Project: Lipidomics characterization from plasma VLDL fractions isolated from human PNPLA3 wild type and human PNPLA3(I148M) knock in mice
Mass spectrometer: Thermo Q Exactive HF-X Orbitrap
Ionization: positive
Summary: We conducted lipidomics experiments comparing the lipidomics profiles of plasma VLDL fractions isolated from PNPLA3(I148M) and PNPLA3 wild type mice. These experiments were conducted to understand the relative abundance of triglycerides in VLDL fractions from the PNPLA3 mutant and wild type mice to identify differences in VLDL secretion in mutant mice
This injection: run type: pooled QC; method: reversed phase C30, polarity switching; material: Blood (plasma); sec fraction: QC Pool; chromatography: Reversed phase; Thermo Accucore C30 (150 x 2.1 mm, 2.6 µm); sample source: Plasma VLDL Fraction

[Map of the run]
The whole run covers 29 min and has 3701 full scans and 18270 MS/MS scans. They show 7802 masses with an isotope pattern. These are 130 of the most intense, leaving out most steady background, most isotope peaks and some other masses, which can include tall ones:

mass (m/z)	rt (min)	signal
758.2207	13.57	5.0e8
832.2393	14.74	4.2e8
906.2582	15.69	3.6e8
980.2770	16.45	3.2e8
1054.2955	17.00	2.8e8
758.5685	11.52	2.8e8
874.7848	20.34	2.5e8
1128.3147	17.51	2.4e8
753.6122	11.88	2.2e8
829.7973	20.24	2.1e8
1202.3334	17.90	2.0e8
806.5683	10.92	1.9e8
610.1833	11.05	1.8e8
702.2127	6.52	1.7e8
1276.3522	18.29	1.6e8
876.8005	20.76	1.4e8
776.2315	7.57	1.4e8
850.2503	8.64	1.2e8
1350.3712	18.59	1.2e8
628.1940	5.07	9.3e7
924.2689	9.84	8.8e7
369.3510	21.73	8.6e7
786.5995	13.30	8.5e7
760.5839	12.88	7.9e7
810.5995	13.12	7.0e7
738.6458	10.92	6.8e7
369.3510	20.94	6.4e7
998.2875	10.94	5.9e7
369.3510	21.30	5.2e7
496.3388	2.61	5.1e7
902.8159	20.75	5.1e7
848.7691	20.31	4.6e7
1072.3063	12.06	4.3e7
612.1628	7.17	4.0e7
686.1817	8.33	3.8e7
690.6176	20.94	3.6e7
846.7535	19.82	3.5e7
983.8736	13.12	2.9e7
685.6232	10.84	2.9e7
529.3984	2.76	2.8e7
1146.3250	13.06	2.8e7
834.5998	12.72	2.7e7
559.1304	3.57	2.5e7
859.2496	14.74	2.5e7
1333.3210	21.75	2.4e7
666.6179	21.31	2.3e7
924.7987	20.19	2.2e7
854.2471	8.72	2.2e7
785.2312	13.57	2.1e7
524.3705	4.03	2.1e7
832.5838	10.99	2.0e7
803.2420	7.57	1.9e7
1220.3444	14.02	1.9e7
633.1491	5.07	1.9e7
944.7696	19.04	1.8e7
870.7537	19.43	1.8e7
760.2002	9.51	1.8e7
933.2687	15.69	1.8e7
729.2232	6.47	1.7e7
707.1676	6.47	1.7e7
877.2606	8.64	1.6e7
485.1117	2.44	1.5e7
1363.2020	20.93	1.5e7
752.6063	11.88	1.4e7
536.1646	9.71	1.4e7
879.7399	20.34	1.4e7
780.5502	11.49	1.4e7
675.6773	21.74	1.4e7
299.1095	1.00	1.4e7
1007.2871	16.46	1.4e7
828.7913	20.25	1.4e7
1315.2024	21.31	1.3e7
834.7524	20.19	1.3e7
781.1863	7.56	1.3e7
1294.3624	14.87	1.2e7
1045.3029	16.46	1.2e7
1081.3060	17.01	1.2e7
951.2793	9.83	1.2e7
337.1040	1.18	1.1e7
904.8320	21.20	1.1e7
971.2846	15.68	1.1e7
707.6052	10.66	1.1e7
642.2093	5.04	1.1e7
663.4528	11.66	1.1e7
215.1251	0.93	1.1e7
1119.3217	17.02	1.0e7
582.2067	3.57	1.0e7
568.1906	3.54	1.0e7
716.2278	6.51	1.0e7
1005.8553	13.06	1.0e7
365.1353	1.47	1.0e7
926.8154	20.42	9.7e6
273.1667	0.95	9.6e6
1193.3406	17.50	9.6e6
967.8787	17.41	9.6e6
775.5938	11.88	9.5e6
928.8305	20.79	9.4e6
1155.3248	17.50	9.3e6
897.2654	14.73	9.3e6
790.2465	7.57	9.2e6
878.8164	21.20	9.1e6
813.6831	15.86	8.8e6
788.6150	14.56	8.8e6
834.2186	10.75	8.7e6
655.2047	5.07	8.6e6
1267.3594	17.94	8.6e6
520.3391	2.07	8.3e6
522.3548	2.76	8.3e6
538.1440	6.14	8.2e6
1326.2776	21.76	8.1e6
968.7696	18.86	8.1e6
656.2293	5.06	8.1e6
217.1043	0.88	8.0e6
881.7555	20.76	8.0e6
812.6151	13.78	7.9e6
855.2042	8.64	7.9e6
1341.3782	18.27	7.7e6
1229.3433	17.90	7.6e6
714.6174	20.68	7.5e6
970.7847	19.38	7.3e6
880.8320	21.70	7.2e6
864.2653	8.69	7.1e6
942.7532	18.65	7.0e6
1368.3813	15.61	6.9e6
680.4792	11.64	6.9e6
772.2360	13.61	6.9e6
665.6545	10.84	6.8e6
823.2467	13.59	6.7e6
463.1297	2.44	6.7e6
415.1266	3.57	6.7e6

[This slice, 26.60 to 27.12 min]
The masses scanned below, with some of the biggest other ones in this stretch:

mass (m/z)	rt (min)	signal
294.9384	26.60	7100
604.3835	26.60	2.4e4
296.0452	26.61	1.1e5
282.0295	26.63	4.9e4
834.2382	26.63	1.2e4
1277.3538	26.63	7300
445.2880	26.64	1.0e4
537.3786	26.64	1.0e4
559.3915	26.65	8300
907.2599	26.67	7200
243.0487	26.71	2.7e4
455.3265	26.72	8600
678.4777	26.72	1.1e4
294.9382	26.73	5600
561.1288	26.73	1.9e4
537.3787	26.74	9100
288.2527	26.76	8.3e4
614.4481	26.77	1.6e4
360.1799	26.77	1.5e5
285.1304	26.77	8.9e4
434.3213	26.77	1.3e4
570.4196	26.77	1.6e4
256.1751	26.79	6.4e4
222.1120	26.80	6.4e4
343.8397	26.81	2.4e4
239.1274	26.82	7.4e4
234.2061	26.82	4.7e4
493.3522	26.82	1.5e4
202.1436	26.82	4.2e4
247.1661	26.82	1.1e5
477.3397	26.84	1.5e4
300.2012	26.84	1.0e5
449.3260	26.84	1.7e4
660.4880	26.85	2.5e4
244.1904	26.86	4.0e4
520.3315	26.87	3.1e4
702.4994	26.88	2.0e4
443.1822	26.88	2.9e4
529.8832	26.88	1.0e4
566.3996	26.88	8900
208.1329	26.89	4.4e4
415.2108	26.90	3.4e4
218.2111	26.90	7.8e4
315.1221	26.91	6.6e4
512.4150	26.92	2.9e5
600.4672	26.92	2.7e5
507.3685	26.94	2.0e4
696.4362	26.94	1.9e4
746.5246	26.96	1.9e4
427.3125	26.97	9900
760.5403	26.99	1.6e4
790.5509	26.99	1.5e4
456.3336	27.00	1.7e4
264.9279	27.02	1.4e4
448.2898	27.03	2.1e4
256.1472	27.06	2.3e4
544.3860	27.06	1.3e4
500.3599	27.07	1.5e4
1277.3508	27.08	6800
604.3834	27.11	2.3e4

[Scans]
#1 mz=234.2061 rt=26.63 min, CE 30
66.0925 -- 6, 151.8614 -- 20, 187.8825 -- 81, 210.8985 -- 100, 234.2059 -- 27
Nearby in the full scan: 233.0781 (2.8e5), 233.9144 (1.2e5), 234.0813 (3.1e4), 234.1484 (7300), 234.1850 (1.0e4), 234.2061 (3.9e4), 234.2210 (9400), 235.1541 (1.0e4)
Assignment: Reads as inorganic or metal-containing ion. Estimated probability 0.80. The spectrum may be mixed.

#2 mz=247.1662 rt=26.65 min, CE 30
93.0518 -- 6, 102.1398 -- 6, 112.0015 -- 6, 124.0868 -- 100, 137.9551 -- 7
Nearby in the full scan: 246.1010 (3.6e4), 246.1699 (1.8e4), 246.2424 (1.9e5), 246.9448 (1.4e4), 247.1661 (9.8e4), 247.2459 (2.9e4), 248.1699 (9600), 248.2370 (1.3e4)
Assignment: Possibly a dimer of the ion at 124.0868. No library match. Ranked ion formulas (unconfirmed): C12H19N6+ 0.30. Fragments with one fitting formula: 124.0868 C6H10N3+.

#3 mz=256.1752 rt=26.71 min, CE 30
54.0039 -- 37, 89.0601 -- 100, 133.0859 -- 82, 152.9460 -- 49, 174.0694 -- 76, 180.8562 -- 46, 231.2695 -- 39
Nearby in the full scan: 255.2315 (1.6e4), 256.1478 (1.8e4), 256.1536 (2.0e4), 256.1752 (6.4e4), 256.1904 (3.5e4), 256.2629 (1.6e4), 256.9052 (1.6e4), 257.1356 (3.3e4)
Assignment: Tentatively pentaethylene glycol, OCCOCCOCCOCCOCCO (C10H22O6, [M+NH4]+). The spectrum may be mixed.

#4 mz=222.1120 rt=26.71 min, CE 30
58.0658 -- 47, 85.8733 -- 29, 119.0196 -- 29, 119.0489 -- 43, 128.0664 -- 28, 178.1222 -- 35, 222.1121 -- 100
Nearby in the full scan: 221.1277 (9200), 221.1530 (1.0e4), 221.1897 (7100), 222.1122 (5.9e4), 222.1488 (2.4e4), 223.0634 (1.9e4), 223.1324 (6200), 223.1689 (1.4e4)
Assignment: Ion formula probably C12H16NO3+. A better scan would help confirm this. Estimated probability 0.86.
Peaks:
- 58.0658: C3H8N+
- 119.0489: C8H7O+
- 178.1222: C11H16NO+
- 222.1121: precursor

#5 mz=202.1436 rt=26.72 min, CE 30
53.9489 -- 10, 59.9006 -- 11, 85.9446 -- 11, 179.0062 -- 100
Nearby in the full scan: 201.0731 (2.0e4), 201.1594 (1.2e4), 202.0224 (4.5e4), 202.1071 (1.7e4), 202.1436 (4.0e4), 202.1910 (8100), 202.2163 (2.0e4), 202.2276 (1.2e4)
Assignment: Ion formula probably C10H20NO3+. Some main peaks are unassigned, so the spectrum may be mixed. The spectrum may be mixed.

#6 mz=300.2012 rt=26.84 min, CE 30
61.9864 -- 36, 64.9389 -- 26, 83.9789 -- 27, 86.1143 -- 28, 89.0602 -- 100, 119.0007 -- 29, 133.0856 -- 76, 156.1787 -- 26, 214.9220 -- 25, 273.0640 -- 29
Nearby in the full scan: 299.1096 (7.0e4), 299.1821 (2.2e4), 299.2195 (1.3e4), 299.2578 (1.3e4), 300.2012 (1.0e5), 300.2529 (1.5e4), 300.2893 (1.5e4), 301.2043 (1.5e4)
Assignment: Composition C12H30NO7+; not identified further. This ion alone may not settle the call. Estimated probability 0.97.
Peaks:
- 89.0602: C4H9O2+
- 133.0856: C6H13O3+

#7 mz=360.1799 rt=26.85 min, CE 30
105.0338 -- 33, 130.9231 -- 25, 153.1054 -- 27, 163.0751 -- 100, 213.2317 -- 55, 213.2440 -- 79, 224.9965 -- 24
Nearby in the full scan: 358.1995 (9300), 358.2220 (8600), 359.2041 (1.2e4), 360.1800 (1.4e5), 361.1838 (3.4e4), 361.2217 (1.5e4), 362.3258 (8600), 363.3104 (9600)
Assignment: Ion formula probably C20H26NO5+. Some main peaks are unassigned, so the spectrum may be mixed.

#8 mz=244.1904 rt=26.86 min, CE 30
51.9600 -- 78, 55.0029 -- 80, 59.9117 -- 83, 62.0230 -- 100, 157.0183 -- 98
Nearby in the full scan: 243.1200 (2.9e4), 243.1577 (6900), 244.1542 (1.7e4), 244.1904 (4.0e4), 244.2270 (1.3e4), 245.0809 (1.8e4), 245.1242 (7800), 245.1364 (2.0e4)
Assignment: Composition C13H26NO3+; not identified further. Some main peaks are unassigned, so the spectrum may be mixed.

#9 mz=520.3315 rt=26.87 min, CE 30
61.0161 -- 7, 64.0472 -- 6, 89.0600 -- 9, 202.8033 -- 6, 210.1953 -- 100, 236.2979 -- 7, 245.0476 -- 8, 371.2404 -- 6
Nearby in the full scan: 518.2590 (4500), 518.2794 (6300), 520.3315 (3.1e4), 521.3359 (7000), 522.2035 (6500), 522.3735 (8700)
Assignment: Ion formula probably C22H50NO12+. A better scan would help confirm this. Some main peaks are unassigned, so the spectrum may be mixed.

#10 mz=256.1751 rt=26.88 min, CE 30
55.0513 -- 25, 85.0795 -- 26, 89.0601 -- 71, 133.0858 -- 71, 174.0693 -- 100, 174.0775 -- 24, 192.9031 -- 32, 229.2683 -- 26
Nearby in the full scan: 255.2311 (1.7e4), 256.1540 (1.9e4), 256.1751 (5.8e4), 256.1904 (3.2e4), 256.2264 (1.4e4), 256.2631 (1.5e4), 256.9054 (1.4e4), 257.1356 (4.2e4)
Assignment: Composition C10H26NO6+; not identified further. This ion alone may not settle the call. The spectrum may be mixed.

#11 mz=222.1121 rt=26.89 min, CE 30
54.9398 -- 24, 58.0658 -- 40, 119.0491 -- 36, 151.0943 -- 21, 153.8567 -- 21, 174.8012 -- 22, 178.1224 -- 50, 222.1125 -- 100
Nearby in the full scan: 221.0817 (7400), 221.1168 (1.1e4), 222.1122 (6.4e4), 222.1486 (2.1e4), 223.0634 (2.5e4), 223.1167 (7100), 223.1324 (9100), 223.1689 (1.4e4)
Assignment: Ion formula probably C12H16NO3+. Estimated probability 0.88.
Peaks:
- 58.0658: C3H8N+
- 119.0491: C8H7O+
- 178.1224: C11H16NO+
- 222.1125: precursor

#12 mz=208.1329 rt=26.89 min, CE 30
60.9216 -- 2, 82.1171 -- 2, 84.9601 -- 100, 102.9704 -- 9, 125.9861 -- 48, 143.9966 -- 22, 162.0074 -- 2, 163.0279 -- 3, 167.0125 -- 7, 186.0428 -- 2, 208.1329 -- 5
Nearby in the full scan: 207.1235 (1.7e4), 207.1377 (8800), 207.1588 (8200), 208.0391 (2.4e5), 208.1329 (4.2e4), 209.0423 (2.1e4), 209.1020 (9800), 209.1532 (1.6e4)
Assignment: Ion formula probably C12H18NO2+. This spectrum alone may not be enough to confirm it. Some main peaks are unassigned, so the spectrum may be mixed. The spectrum may be mixed.

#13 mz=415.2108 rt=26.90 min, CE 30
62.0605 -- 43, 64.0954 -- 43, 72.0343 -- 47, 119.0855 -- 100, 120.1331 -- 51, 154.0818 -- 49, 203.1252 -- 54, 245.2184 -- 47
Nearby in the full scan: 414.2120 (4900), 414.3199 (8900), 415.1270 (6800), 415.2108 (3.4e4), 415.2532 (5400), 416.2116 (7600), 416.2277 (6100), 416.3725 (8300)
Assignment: Ion formula probably C24H31O6+. Some main peaks are unassigned, so the spectrum may be mixed.

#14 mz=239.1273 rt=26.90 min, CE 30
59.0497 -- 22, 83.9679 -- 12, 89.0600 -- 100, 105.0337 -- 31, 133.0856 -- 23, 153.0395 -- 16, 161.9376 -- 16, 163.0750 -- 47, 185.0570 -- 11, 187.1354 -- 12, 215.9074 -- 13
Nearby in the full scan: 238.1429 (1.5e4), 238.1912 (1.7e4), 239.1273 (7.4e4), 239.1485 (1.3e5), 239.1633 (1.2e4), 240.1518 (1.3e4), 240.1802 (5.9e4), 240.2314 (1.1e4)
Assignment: Likely formula C13H18O4 ([M+H]+, ion C13H19O4+). Estimated probability 0.92.
Peaks:
- 59.0497: C3H7O+
- 89.0600: C4H9O2+
- 105.0337: C7H5O+
- 133.0856: C6H13O3+
- 163.0750: C10H11O2+

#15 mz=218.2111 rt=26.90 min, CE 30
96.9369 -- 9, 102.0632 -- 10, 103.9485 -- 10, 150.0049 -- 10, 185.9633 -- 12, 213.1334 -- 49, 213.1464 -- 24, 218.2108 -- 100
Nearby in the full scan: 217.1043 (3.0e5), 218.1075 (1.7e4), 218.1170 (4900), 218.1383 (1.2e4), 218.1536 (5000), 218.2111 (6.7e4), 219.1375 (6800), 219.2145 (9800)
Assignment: Ion formula probably C12H28NO2+.

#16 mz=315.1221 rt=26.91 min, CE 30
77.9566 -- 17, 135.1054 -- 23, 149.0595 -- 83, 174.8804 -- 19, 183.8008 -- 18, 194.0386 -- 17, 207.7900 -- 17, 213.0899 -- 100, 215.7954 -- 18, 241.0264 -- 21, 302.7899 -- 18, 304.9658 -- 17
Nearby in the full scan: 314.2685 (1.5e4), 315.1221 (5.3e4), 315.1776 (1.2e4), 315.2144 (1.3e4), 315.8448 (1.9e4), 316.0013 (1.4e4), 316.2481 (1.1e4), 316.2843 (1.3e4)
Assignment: Ion formula probably C18H19O5+. A better scan would help confirm this.

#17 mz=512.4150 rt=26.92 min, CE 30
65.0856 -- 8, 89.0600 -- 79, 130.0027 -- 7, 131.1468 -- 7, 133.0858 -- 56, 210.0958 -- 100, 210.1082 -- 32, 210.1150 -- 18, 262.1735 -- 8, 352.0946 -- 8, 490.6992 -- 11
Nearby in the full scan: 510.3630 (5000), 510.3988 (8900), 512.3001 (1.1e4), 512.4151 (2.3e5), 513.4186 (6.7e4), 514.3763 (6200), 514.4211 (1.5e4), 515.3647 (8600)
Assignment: Ion formula probably C26H58NO8+. A better scan would help confirm this.

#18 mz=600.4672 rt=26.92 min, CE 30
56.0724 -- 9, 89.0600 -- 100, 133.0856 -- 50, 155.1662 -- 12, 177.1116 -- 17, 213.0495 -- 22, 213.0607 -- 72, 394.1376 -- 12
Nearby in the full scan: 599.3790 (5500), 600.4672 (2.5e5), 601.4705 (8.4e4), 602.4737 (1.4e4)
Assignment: Polidocanol, CCCCCCCCCCCCOCCOCCOCCOCCOCCOCCOCCOCCOCCO or a close isomer (C30H62O10, [M+NH4]+). Estimated probability 0.96. Likely class: Organooxygen compounds.
Peaks:
- 89.0600: C4H9O2+
- 133.0856: C6H13O3+
- 177.1116: C8H17O4+
- 213.0607: C6H13O8+

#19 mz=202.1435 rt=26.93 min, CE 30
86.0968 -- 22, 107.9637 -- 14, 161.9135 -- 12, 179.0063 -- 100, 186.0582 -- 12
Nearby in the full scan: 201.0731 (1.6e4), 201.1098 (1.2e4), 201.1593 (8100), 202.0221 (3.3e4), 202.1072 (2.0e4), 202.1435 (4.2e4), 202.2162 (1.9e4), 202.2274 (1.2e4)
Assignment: Ion formula probably C10H20NO3+. Some main peaks are unassigned, so the spectrum may be mixed. The spectrum may be mixed.

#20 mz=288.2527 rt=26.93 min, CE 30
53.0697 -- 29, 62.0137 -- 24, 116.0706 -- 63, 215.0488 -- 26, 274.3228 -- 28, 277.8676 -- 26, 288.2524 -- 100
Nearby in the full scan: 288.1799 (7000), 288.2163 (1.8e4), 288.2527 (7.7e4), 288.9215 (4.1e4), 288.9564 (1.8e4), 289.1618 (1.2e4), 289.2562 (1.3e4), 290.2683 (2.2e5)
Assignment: Composition C16H34NO3+; not identified further.

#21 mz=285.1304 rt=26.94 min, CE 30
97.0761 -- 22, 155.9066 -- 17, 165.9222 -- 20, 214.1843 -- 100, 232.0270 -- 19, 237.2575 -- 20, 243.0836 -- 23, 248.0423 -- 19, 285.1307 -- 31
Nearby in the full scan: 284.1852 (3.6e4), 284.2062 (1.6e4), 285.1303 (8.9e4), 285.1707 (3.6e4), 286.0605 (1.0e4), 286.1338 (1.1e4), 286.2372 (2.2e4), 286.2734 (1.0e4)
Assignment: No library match. No formula scored well. Neutral losses: C3H6 to 243.0836. Fragments with one fitting formula: 97.0761 C5H9N2+.

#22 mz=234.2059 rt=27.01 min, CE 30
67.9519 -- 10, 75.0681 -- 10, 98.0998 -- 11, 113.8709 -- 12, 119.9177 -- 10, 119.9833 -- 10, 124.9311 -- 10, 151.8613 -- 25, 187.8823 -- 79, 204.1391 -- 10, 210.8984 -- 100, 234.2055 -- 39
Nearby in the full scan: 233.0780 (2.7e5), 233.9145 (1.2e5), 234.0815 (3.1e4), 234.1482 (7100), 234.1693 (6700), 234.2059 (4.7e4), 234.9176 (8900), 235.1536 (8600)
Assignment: Reads as inorganic or metal-containing ion. Estimated probability 0.80. The spectrum may be mixed.

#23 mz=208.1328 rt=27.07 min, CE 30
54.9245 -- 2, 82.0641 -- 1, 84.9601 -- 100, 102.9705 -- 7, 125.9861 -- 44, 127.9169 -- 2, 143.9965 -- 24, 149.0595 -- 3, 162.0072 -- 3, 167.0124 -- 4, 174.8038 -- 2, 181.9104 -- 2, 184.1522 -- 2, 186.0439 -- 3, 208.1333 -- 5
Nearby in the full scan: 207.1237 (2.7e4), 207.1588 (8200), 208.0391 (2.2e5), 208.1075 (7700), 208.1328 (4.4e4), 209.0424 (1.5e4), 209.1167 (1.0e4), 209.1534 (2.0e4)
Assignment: Ion formula probably C12H18NO2+. Some main peaks are unassigned, so the spectrum may be mixed. The spectrum may be mixed.

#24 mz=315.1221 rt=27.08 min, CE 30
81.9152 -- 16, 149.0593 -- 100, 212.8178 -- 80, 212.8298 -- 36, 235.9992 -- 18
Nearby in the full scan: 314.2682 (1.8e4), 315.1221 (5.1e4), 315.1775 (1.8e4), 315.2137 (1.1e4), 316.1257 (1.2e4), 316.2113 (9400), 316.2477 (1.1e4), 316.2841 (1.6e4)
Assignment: Ion formula probably C18H19O5+. Some main peaks are unassigned, so the spectrum may be mixed.

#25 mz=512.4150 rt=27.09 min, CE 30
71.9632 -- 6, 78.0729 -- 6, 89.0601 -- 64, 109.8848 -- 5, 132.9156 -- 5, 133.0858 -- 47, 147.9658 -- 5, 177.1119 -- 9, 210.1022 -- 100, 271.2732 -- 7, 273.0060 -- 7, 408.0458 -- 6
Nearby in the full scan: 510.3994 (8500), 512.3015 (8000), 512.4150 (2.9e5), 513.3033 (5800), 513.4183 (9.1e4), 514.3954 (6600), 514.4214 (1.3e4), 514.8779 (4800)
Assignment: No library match. No formula scored well. Fragments with one fitting formula: 133.0858 C6H13O3+, 89.0601 C4H9O2+.

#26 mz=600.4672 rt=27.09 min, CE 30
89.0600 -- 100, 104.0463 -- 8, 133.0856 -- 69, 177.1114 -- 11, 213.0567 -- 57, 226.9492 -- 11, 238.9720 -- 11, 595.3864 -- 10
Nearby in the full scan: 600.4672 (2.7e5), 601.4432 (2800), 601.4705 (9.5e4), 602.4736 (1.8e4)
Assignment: [M+NH4]+ of C30H62O10; probably Polidocanol, CCCCCCCCCCCCOCCOCCOCCOCCOCCOCCOCCOCCOCCO or a near isomer. Estimated probability 0.89.
Candidates for C30H62O10 [M+NH4]+, with the chance of each:
- Polidocanol, CCCCCCCCCCCCOCCOCCOCCOCCOCCOCCOCCOCCOCCO, p=0.36
- something else, p=0.64
Peaks:
- 89.0600: C4H9O2+
- 133.0856: C6H13O3+
- 177.1114: C8H17O4+

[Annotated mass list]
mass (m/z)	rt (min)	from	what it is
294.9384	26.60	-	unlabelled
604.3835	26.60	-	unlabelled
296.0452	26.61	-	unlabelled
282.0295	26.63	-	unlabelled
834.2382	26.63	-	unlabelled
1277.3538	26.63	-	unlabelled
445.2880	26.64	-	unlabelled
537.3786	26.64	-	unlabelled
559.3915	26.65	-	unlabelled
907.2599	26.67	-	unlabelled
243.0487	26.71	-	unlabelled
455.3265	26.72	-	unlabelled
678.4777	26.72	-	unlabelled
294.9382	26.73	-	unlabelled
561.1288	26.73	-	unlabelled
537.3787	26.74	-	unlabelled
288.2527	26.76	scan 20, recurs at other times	probably C16H34NO3+ (perhaps background, or a peak's tail)
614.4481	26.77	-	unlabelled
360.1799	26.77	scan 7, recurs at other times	tentatively C20H26NO5+ (the spectrum may be mixed) (perhaps background, or a peak's tail)
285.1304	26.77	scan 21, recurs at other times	unlabelled (perhaps background, or a peak's tail)
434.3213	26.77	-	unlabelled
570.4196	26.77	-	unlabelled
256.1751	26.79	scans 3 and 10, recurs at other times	tentatively pentaethylene glycol, C10H22O6 [M+NH4]+ (the spectrum may be mixed), usually a lab contaminant (perhaps background, or a peak's tail)
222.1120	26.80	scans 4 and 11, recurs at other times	tentatively C12H16NO3+ (perhaps background, or a peak's tail)
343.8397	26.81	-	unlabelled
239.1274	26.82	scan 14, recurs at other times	probably C13H18O4 [M+H]+ (perhaps background, or a peak's tail)
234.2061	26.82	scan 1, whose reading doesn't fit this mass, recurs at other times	unlabelled (perhaps background, or a peak's tail)
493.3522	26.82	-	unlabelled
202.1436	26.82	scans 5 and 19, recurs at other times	tentatively C10H20NO3+ (the spectrum may be mixed) (perhaps background, or a peak's tail)
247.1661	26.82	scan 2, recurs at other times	unlabelled (perhaps background, or a peak's tail)
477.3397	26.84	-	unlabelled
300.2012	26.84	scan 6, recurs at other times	probably C12H30NO7+ (perhaps background, or a peak's tail)
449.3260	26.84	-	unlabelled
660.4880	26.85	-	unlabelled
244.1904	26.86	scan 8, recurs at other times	probably C13H26NO3+ (the spectrum may be mixed) (perhaps background, or a peak's tail)
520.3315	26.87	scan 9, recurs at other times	tentatively C22H50NO12+ (the spectrum may be mixed) (perhaps background, or a peak's tail)
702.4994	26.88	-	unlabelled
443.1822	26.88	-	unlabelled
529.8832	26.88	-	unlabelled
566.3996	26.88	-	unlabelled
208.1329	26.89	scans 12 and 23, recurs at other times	tentatively C12H18NO2+ (the spectrum may be mixed) (perhaps background, or a peak's tail)
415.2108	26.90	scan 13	tentatively C24H31O6+ (the spectrum may be mixed)
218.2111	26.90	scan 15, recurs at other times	tentatively C12H28NO2+ (perhaps background, or a peak's tail)
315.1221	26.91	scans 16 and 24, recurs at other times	tentatively C18H19O5+ (perhaps background, or a peak's tail)
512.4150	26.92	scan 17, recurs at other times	tentatively C26H58NO8+ (perhaps background, or a peak's tail)
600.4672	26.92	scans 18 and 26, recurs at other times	Polidocanol or an isomer, C30H62O10 [M+NH4]+, usually a lab contaminant (perhaps background, or a peak's tail)
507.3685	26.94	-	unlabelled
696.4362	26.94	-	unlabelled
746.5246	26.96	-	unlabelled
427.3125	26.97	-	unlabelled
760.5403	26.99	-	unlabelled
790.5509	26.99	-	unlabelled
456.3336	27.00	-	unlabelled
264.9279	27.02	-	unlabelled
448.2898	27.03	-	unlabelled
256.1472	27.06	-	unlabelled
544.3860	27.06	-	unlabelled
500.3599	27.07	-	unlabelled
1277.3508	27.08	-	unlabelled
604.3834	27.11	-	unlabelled